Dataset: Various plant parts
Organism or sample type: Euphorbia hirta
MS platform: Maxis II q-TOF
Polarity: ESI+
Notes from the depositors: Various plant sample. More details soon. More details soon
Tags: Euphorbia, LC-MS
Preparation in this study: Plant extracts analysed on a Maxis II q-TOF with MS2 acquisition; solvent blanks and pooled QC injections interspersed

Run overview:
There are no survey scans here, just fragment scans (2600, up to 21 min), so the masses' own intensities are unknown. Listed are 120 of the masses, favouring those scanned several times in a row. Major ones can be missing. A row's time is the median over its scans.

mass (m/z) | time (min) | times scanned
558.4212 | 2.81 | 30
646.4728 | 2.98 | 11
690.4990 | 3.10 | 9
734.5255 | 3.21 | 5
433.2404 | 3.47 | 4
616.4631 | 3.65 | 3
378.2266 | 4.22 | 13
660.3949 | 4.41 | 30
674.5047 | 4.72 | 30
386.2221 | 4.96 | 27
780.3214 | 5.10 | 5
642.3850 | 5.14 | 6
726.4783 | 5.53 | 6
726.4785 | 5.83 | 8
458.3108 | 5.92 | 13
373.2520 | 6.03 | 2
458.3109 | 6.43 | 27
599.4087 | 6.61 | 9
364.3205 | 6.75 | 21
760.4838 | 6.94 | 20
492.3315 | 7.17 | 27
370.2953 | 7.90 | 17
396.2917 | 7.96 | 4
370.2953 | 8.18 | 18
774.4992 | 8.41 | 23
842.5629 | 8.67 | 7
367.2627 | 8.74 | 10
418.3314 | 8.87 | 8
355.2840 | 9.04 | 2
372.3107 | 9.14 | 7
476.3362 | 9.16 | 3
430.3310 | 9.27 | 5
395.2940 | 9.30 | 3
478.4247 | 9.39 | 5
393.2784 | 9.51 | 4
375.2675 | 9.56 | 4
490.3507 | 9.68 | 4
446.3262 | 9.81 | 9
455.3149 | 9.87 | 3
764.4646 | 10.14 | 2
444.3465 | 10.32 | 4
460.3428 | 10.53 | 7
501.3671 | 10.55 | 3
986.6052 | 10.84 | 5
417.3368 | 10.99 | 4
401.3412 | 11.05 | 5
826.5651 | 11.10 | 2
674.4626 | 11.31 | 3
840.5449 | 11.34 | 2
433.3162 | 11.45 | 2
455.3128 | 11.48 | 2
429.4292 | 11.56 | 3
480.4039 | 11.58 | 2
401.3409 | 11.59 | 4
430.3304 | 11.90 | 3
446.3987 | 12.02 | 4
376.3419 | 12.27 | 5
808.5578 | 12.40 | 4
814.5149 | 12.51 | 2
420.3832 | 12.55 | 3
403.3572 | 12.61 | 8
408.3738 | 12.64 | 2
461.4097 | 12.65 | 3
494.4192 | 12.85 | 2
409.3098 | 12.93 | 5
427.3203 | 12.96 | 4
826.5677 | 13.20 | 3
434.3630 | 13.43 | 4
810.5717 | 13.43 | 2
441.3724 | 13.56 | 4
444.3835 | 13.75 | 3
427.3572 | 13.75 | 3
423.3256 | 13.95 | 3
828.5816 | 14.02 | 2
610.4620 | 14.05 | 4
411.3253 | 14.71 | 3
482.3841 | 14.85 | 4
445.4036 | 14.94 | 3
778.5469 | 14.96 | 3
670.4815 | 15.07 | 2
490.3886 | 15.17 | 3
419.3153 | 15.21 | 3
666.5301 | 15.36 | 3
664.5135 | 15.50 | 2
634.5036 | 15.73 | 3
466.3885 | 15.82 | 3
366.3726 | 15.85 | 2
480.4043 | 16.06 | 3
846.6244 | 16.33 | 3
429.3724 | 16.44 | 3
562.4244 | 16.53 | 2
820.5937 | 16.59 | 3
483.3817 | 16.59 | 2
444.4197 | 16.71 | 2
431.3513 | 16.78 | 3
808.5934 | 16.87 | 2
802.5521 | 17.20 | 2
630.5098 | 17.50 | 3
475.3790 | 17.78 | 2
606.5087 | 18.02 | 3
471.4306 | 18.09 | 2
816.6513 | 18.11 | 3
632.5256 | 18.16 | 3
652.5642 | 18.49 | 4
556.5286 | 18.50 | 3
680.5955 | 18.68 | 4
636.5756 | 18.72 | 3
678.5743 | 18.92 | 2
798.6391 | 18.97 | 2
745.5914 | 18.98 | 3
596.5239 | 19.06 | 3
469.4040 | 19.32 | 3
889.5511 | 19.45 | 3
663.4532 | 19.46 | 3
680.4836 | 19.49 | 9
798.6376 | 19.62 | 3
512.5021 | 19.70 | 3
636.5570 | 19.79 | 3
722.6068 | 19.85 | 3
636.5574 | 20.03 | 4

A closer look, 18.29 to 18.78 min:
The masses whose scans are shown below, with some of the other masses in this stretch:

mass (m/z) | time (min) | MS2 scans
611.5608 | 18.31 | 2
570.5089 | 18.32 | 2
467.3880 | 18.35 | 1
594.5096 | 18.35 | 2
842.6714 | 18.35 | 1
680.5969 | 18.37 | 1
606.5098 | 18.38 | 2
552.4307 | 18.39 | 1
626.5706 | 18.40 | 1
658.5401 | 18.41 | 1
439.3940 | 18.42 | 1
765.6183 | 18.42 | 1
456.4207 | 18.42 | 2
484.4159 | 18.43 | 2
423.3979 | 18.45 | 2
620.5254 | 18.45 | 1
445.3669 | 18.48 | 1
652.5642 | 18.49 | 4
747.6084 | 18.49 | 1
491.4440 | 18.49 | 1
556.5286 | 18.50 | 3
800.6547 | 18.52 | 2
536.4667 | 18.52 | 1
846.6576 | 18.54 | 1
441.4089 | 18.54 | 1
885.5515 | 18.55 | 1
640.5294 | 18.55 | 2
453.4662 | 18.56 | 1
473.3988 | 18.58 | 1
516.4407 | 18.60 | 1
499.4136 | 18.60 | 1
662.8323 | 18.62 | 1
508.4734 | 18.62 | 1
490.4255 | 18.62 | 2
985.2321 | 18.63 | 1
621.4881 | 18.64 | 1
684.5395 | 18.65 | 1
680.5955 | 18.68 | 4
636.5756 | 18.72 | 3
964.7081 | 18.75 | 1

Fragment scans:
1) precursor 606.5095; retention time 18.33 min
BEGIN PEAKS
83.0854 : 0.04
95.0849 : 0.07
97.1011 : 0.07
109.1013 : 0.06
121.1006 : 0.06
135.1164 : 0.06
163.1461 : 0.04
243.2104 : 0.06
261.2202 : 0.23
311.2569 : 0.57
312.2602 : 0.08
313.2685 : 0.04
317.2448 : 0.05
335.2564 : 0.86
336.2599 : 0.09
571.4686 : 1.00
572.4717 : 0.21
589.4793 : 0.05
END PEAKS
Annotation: The fragments point to diacylglycerol: DG 16:1_18:3, C37H64O5, [M+NH4]+.
Peak assignments:
- m/z 589.4793 C37H65O5+ (loss of NH3)
- m/z 571.4686 C37H63O4+ (loss of H2O + NH3)
- m/z 335.2564 C21H35O3+
- m/z 311.2569 C19H35O3+
- m/z 261.2202 C18H29O+
- m/z 243.2104 C18H27+
- m/z 109.1013 C8H13+
- m/z 97.1011 C7H13+
- m/z 95.0849 C7H11+
- m/z 83.0854 C6H11+

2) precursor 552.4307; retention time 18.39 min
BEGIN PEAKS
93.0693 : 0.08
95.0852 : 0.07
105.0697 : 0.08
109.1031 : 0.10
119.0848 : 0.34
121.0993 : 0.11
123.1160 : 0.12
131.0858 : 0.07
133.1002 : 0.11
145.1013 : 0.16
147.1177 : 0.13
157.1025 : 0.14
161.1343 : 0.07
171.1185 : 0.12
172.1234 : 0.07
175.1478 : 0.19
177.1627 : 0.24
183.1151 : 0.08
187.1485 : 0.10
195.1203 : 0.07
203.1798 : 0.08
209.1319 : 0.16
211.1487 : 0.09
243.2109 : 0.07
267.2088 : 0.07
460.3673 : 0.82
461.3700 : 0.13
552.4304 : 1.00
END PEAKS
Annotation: By mass alone: 145.1013 C11H13+, 131.0858 C10H11+, 119.0848 C9H11+, 105.0697 C8H9+, 95.0852 C7H11+, 93.0693 C7H9+. No formula scored well. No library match.

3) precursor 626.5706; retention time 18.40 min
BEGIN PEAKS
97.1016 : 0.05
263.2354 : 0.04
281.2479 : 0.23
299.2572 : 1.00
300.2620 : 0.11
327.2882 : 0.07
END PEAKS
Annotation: Tentative composition C38H76NO5+.
Peak assignments:
- m/z 327.2882 C20H39O3+
- m/z 299.2572 C18H35O3+
- m/z 281.2479 C18H33O2+
- m/z 263.2354 C18H31O+
- m/z 97.1016 C7H13+

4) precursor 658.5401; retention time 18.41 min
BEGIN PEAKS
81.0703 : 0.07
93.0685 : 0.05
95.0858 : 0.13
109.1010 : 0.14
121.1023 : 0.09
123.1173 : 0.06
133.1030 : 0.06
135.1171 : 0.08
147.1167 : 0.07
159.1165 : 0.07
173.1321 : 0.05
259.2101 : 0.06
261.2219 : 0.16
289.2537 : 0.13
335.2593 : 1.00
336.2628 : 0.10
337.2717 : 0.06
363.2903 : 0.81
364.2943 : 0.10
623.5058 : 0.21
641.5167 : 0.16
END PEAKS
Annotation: Ion formula C41H72NO5+; adduct and structure open.

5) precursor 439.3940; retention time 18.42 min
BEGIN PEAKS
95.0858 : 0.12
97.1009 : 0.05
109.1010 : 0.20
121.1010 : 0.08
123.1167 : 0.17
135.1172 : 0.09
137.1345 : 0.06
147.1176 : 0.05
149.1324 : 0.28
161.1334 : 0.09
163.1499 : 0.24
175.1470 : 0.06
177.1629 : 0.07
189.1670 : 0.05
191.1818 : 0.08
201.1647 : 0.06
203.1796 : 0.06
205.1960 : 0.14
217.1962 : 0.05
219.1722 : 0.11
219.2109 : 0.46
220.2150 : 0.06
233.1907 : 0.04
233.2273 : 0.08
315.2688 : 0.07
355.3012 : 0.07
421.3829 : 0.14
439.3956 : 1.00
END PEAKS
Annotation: Neutral losses: H2O to 421.3829. By mass alone: 109.1010 C8H13+, 97.1009 C7H13+, 95.0858 C7H11+. No formula scored well. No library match.

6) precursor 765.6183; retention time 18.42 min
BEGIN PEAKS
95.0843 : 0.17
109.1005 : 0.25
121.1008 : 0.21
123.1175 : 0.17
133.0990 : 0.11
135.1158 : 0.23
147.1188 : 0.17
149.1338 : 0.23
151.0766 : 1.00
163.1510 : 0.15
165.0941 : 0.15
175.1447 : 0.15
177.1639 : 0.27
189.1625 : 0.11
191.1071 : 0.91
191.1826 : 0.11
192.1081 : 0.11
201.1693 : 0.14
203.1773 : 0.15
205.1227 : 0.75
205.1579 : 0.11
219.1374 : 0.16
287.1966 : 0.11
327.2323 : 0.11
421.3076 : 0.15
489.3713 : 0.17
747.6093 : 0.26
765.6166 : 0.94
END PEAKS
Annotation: By mass alone: 109.1005 C8H13+. No formula scored well. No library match.

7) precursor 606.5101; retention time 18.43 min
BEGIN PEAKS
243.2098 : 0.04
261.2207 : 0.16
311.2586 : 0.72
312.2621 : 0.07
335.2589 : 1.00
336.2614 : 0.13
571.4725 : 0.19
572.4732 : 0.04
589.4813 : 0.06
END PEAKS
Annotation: [M+NH4]+ of DG 16:1_18:3, C37H64O5 (rule-based lipid annotation).
Peak assignments:
- m/z 589.4813 C37H65O5+ (loss of NH3)
- m/z 571.4725 C37H63O4+ (loss of H2O + NH3)
- m/z 311.2586 C19H35O3+
- m/z 261.2207 C18H29O+
- m/z 243.2098 C18H27+

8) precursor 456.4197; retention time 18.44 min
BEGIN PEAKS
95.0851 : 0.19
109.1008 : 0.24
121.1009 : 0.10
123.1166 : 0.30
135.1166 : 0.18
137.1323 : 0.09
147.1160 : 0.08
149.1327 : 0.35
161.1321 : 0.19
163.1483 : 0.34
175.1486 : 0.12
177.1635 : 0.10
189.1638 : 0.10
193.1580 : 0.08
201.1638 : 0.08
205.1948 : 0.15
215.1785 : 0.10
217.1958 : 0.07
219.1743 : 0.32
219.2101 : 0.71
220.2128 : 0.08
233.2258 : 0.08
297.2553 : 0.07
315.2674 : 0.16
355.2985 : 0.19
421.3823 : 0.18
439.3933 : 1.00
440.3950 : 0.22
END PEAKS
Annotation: Ion C31H54NO+, likely [M+NH4]+ of C31H50O; structure open. (p = 0.90).
Peak assignments:
- m/z 439.3933 C31H51O+ (loss of NH3)
- m/z 421.3823 C31H49+ (loss of H2O + NH3)
- m/z 355.2985 C25H39O+
- m/z 315.2674 C22H35O+
- m/z 233.2258 C17H29+
- m/z 219.2101 C16H27+
- m/z 219.1743 C15H23O+
- m/z 215.1785 C16H23+
- m/z 205.1948 C15H25+
- m/z 201.1638 C15H21+
- m/z 193.1580 C13H21O+
- m/z 189.1638 C14H21+
- m/z 177.1635 C13H21+
- m/z 175.1486 C13H19+
- m/z 163.1483 C12H19+
- m/z 147.1160 C11H15+
- m/z 137.1323 C10H17+
- m/z 109.1008 C8H13+
- m/z 95.0851 C7H11+

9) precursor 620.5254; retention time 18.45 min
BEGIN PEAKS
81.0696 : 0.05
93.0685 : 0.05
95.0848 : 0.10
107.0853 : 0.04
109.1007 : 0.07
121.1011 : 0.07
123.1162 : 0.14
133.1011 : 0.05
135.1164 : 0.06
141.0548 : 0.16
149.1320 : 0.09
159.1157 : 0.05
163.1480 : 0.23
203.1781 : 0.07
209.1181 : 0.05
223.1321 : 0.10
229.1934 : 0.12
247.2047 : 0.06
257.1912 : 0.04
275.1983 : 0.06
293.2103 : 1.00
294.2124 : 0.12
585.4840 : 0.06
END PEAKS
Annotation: Tentative composition C38H70NO5+.
Peak assignments:
- m/z 585.4840 C38H65O4+ (loss of H2O + NH3)
- m/z 293.2103 C18H29O3+
- m/z 247.2047 C17H27O+
- m/z 223.1321 C13H19O3+
- m/z 203.1781 C15H23+
- m/z 163.1480 C12H19+
- m/z 159.1157 C12H15+
- m/z 141.0548 C7H9O3+
- m/z 109.1007 C8H13+
- m/z 107.0853 C8H11+
- m/z 95.0848 C7H11+
- m/z 81.0696 C6H9+

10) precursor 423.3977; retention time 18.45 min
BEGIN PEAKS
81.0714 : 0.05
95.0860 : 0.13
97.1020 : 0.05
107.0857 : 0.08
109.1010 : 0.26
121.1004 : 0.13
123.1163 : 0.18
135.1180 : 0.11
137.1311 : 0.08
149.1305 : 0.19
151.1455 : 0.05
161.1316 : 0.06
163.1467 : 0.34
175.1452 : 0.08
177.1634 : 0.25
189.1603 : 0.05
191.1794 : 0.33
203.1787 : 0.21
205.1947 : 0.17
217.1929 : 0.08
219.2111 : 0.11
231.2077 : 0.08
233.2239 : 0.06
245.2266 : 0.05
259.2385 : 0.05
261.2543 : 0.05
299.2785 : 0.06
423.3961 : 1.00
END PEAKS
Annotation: Tentative composition C31H51+. (p = 0.80).
Peak assignments:
- m/z 423.3961 precursor
- m/z 245.2266 C18H29+
- m/z 219.2111 C16H27+
- m/z 205.1947 C15H25+
- m/z 203.1787 C15H23+
- m/z 191.1794 C14H23+
- m/z 177.1634 C13H21+
- m/z 109.1010 C8H13+
- m/z 107.0857 C8H11+
- m/z 95.0860 C7H11+

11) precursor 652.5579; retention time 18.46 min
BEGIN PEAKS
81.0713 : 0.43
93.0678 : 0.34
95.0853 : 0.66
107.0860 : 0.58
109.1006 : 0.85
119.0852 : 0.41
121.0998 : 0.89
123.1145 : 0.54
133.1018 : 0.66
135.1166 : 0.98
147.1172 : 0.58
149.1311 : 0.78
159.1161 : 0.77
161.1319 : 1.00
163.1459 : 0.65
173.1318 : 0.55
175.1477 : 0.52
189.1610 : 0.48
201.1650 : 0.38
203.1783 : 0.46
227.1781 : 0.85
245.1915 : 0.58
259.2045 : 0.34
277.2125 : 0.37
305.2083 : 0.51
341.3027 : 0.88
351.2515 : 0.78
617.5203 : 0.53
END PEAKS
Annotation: Neutral losses: H2O + NH3 to 617.5203. By mass alone: 173.1318 C13H17+, 159.1161 C12H15+, 119.0852 C9H11+, 109.1006 C8H13+, 95.0853 C7H11+. No formula scored well. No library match.

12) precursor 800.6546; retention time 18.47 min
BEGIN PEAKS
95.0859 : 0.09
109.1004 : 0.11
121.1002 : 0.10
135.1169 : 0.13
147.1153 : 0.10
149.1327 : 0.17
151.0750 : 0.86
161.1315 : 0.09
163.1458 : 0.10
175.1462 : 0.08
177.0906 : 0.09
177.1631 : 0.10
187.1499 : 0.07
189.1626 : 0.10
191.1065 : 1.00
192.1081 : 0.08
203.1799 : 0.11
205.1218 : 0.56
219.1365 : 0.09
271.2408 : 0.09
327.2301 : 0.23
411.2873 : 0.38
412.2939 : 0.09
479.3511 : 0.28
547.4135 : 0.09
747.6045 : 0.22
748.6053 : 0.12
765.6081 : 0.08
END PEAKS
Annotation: Ion C53H86NO4+, likely [M+NH4]+ of C53H82O4; structure open. (p = 0.78).
Peak assignments:
- m/z 747.6045 C53H79O2+ (loss of 2 H2O + NH3)
- m/z 547.4135 C37H55O3+
- m/z 479.3511 C32H47O3+
- m/z 411.2873 C27H39O3+
- m/z 327.2301 C22H31O2+
- m/z 271.2408 C20H31+
- m/z 219.1365 C14H19O2+
- m/z 205.1218 C13H17O2+
- m/z 203.1799 C15H23+
- m/z 191.1065 C12H15O2+
- m/z 189.1626 C14H21+
- m/z 177.1631 C13H21+
- m/z 177.0906 C11H13O2+
- m/z 151.0750 C9H11O2+
- m/z 109.1004 C8H13+
- m/z 95.0859 C7H11+

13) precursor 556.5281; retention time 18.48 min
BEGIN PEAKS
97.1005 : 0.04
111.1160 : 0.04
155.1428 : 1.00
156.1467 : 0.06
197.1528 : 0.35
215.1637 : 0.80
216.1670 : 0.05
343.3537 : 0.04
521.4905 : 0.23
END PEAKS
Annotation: Ion C34H70NO4+, likely [M+NH4]+ of C34H66O4; structure open. (p = 0.94). Class: Fatty Acyls.
Peak assignments:
- m/z 521.4905 C34H65O3+ (loss of H2O + NH3)
- m/z 215.1637 C12H23O3+
- m/z 197.1528 C12H21O2+
- m/z 155.1428 C10H19O+
- m/z 111.1160 C8H15+
- m/z 97.1005 C7H13+

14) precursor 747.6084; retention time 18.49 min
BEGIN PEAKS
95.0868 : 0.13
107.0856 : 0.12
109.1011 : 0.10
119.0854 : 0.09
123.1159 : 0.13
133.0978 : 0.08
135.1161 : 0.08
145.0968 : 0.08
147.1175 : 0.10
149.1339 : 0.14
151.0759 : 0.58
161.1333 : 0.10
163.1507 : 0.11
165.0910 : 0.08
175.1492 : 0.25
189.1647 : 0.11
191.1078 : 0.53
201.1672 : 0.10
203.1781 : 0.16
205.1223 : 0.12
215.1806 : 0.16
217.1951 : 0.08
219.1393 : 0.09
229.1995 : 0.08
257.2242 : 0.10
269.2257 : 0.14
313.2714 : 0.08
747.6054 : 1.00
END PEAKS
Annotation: Appears at about the same time as scan 12, and together they fit one molecule, C53H82O4, as [M+NH4]+ there and [M+H-2H2O]+ here. Going by this scan only: By mass alone: 165.0910 C10H13O2+, 145.0968 C6H13N2O2+, 119.0854 C9H11+, 109.1011 C8H13+, 107.0856 C8H11+. No formula scored well. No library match.

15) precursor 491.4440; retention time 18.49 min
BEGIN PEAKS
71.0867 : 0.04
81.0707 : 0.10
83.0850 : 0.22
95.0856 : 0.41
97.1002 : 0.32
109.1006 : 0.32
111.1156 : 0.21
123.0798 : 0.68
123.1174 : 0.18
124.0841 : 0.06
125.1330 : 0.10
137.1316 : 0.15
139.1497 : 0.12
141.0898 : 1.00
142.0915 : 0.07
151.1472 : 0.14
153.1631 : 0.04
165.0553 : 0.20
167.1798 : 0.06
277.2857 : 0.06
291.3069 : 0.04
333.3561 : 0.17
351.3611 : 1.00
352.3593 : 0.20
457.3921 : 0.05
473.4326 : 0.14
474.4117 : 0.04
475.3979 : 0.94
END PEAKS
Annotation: Neutral losses: H2O to 473.4326. By mass alone: 151.1472 C11H19+, 137.1316 C10H17+, 109.1006 C8H13+, 95.0856 C7H11+, 83.0850 C6H11+. No formula scored well. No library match.

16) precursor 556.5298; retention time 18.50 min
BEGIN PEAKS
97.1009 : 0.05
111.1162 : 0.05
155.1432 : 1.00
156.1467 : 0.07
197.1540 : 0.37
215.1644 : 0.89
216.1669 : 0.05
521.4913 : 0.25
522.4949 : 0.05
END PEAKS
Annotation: Ion formula C34H70NO4+; adduct and structure open. (p = 0.99). Class: Fatty Acyls.
Peak assignments:
- m/z 521.4913 C34H65O3+ (loss of H2O + NH3)
- m/z 215.1644 C12H23O3+
- m/z 197.1540 C12H21O2+
- m/z 155.1432 C10H19O+
- m/z 111.1162 C8H15+
- m/z 97.1009 C7H13+

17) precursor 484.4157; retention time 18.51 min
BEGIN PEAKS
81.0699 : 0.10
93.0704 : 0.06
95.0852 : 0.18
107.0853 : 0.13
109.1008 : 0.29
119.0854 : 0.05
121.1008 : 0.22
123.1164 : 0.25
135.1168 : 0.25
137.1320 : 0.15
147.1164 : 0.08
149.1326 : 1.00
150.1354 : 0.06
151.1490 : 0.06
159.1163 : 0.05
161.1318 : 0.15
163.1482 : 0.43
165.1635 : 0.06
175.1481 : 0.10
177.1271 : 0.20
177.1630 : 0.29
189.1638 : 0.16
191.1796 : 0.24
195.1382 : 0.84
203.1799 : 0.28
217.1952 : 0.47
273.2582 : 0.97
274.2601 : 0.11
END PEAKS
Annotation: Tentative composition C32H54NO2+. (p = 0.74).
Peak assignments:
- m/z 217.1952 C16H25+
- m/z 203.1799 C15H23+
- m/z 195.1382 C12H19O2+
- m/z 191.1796 C14H23+
- m/z 189.1638 C14H21+
- m/z 177.1630 C13H21+
- m/z 177.1271 C12H17O+
- m/z 175.1481 C13H19+
- m/z 165.1635 C12H21+
- m/z 163.1482 C12H19+
- m/z 159.1163 C12H15+
- m/z 147.1164 C11H15+
- m/z 137.1320 C10H17+
- m/z 119.0854 C9H11+
- m/z 109.1008 C8H13+
- m/z 107.0853 C8H11+
- m/z 95.0852 C7H11+
- m/z 93.0704 C7H9+
- m/z 81.0699 C6H9+

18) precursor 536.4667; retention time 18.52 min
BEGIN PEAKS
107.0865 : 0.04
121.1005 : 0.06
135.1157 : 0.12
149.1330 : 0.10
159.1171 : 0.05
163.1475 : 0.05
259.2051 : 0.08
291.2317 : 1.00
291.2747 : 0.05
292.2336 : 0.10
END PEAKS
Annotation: [M+NH4]+ of C33H58O4; a weak lead is 8-pentadecanoyloxyoctadeca-9,12,15-trienoic acid, CCC=CCC=CCC=CC(CCCCCCC(=O)O)OC(=O)CCCCCCCCCCCCCC or something close to it. (p = 0.50).
Peak assignments:
- m/z 291.2317 C19H31O2+
- m/z 259.2051 C18H27O+
- m/z 163.1475 C12H19+
- m/z 159.1171 C12H15+

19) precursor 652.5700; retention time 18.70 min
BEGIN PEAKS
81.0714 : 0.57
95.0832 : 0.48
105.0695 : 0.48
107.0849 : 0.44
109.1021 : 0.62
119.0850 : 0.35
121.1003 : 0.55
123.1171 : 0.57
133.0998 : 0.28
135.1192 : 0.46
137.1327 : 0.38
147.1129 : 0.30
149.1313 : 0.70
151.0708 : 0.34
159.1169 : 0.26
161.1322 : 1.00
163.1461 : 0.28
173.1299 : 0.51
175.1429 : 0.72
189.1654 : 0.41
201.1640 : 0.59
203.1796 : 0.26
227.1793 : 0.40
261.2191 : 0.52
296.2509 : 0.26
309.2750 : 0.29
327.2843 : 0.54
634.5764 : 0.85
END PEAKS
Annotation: By mass alone: 159.1169 C12H15+, 147.1129 C6H15N2O2+, 137.1327 C10H17+, 119.0850 C9H11+, 107.0849 C8H11+, 105.0695 C8H9+. No formula scored well. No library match.

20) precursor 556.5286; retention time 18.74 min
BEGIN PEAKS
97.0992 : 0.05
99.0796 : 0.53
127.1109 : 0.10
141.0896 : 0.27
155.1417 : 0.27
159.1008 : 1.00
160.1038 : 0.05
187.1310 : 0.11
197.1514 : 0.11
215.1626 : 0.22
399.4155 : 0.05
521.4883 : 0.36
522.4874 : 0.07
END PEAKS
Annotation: Tentative composition C34H70NO4+.
Peak assignments:
- m/z 522.4874 C33H64NO3+
- m/z 159.1008 C8H15O3+
- m/z 155.1417 C10H19O+
- m/z 127.1109 C8H15O+
- m/z 99.0796 C6H11O+

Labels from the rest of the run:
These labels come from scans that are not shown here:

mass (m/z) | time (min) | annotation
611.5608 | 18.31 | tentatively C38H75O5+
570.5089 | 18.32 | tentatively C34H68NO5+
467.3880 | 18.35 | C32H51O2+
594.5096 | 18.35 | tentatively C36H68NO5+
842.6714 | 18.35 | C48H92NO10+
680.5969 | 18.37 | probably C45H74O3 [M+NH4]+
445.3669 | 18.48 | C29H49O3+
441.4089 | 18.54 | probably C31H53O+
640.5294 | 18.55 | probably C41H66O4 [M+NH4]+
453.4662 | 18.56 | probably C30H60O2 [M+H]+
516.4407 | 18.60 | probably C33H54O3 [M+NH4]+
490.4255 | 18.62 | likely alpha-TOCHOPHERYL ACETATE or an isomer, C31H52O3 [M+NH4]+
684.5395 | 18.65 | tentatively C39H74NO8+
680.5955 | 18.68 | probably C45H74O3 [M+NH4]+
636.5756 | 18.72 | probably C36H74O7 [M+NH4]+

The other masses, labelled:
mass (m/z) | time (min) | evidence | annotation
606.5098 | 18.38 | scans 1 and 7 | DG 16:1_18:3, C37H64O5 [M+NH4]+
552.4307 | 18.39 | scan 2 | no label
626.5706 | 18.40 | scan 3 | tentatively C38H76NO5+
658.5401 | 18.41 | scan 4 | probably C41H72NO5+
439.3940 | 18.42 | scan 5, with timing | probably [M+H]+ of the molecule that gives 456.4207 (C31H50O)
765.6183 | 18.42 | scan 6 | no label
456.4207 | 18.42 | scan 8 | probably C31H50O [M+NH4]+
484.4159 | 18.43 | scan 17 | tentatively C32H54NO2+
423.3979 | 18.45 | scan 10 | tentatively C31H51+
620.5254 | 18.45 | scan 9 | tentatively C38H70NO5+
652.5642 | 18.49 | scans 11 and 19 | no label
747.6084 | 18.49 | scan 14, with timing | probably [M+H-2H2O]+ of the molecule that gives 800.6547 (C53H82O4)
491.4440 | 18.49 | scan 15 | no label
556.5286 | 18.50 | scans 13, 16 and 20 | probably C34H66O4 [M+NH4]+
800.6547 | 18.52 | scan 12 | probably C53H82O4 [M+NH4]+
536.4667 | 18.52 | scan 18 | tentatively 8-pentadecanoyloxyoctadeca-9,12,15-trienoic acid or an isomer, C33H58O4 [M+NH4]+
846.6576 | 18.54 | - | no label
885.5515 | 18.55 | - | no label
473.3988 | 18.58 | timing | probably [M+H]+ of the molecule that gives 490.4255 (likely alpha-TOCHOPHERYL ACETATE or an isomer)
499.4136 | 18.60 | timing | probably [M+H]+ of the molecule that gives 516.4407 (C33H54O3)
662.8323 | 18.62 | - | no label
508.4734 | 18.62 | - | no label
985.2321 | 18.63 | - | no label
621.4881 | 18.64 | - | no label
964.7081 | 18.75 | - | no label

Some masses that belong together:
- At 18.42 min, 2 masses probably come from one molecule, C31H50O: 456.4207 [M+NH4]+ and 439.3940 [M+H]+.
- At 18.52 min, 2 masses probably come from one molecule, C53H82O4: 800.6547 [M+NH4]+ and 747.6084 [M+H-2H2O]+.
- At 18.60 min, 2 masses probably come from one molecule, C33H54O3: 516.4407 [M+NH4]+ and 499.4136 [M+H]+.
- At 18.62 min, 2 masses probably come from one molecule, likely alpha-TOCHOPHERYL ACETATE or an isomer (C31H52O3): 490.4255 [M+NH4]+ and 473.3988 [M+H]+.